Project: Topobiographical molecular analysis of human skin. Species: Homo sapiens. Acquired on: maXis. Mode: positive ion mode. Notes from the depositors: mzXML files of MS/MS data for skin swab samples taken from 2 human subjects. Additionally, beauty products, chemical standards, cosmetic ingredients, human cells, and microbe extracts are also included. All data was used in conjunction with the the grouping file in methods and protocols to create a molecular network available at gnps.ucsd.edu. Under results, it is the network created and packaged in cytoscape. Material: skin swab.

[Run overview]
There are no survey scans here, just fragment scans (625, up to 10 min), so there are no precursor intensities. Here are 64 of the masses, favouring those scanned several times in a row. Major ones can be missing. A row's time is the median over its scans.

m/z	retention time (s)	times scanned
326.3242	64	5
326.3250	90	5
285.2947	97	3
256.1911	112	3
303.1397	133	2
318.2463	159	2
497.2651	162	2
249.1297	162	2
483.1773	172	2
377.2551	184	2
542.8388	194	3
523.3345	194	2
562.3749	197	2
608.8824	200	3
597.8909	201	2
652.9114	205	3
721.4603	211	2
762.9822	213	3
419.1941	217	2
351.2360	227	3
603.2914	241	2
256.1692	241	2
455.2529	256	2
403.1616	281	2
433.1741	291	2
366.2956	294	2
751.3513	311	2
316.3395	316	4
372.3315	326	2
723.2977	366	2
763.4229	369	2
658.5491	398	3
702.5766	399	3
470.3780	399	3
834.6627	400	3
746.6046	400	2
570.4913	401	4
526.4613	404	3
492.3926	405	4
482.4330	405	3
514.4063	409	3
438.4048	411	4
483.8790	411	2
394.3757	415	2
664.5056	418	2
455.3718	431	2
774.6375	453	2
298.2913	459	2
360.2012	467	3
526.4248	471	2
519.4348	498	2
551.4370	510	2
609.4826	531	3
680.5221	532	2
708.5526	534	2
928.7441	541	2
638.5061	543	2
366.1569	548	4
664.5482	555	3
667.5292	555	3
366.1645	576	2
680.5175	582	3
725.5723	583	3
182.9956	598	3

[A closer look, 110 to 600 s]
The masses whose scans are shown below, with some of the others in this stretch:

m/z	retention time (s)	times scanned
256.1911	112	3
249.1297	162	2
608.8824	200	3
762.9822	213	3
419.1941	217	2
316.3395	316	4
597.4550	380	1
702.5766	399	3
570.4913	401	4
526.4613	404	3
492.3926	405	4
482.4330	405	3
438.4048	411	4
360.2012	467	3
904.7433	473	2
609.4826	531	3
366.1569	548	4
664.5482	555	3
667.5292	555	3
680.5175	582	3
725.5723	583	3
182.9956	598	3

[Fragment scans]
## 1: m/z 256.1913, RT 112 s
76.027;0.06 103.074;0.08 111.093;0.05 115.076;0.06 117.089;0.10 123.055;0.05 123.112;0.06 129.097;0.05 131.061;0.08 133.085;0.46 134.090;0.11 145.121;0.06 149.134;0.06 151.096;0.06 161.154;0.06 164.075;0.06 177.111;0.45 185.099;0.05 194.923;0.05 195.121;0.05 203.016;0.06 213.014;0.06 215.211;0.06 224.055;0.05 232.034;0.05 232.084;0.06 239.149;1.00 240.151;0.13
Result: Best ion formula, uncertain: C14H26NO3+.

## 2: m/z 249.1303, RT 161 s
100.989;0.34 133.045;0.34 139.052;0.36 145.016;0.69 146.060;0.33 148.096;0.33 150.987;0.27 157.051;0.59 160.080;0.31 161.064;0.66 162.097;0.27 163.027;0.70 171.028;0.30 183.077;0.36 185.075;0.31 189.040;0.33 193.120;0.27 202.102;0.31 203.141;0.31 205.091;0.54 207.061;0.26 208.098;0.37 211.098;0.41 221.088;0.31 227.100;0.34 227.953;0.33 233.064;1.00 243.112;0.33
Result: Best ion formula, uncertain: C11H21O6+. This scan alone may not settle the call.

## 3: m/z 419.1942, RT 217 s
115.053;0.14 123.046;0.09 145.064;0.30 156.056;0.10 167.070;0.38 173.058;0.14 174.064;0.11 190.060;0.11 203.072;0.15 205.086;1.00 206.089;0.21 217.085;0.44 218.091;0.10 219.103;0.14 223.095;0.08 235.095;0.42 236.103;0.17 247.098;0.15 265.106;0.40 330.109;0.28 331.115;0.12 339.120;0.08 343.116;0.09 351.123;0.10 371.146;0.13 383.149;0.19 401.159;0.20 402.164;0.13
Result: Reads as metal adduct ion. (p = 0.56)

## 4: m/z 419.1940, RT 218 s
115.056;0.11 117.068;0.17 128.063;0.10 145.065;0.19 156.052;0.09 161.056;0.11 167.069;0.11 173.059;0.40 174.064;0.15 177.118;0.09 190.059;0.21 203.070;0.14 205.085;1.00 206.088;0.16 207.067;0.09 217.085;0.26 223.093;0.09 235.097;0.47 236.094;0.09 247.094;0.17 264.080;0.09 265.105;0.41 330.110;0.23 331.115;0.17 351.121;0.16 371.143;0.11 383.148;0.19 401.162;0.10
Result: Reads as metal adduct ion. (p = 0.56)

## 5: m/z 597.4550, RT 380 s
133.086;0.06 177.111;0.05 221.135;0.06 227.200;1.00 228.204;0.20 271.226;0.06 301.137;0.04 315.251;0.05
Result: Best ion formula, uncertain: C31H65O10+. The call may need more than this one scan. (p = 0.63).
Candidates for C31H64O10 [M+H]+, with the chance of each:
- CCCCOC(C)COC(C)COC(C)COC(C)COC(C)COC(C)COC(C)COC(C)COC(C)CO 0.09
- CCCCOCC(C)OCC(C)OCC(C)OCC(C)OCC(C)OCC(C)OCC(C)OCC(C)OCC(C)O 0.08
- something else 0.83
Peak assignments:
- 315.251 = C18H35O4+
- 271.226 = C16H31O3+
- 227.200 = C14H27O2+
- 221.135 = C10H21O5+
- 177.111 = C8H17O4+
- 133.086 = C6H13O3+

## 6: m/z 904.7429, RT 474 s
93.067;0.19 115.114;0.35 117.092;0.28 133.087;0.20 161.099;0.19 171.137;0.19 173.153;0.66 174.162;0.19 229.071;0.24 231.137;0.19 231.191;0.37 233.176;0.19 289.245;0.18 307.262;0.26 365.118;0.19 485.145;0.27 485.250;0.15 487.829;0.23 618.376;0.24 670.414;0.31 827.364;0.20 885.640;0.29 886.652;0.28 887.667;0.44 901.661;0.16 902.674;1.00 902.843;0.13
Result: Best ion formula, uncertain: C58H98NO6+. This scan alone may not settle the call.

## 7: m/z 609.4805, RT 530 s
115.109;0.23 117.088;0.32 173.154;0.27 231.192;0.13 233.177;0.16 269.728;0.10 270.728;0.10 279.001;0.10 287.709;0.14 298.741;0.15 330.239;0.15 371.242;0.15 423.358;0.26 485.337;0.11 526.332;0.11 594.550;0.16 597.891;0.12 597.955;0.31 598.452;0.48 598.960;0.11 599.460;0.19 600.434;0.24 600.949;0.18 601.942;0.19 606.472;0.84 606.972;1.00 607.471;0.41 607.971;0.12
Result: Best ion formula, uncertain: C35H65N2O6+. Another ion of the same compound would help confirm this.

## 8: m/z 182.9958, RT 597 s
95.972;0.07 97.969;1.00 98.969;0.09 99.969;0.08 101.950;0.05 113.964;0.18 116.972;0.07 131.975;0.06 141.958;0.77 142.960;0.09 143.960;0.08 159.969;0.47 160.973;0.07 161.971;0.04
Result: Reads as inorganic or metal-containing ion. (p = 0.80)

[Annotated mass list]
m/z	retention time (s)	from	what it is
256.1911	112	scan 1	tentatively C14H26NO3+
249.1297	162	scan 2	tentatively C11H21O6+
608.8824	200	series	likely an ethoxylated polymer, in a series 44.026 Da apart in neutral mass
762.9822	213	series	likely an ethoxylated polymer, in a series 44.026 Da apart in neutral mass
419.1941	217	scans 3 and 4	probably a metal adduct ion
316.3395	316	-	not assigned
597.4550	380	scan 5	tentatively C31H65O10+
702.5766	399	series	likely an ethoxylated polymer, in a series 44.026 Da apart in neutral mass
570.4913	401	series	likely an ethoxylated polymer, in a series 44.026 Da apart in neutral mass
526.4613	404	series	likely an ethoxylated polymer, in a series 44.026 Da apart in neutral mass
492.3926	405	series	likely an ethoxylated polymer, in a series 44.026 Da apart in neutral mass
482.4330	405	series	likely an ethoxylated polymer, in a series 44.026 Da apart in neutral mass
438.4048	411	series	likely an ethoxylated polymer, in a series 44.026 Da apart in neutral mass
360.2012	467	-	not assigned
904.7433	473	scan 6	tentatively C58H98NO6+
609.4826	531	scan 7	tentatively C35H65N2O6+
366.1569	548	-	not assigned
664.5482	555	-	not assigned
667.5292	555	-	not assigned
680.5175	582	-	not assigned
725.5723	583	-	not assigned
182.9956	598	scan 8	probably an inorganic or metal-containing ion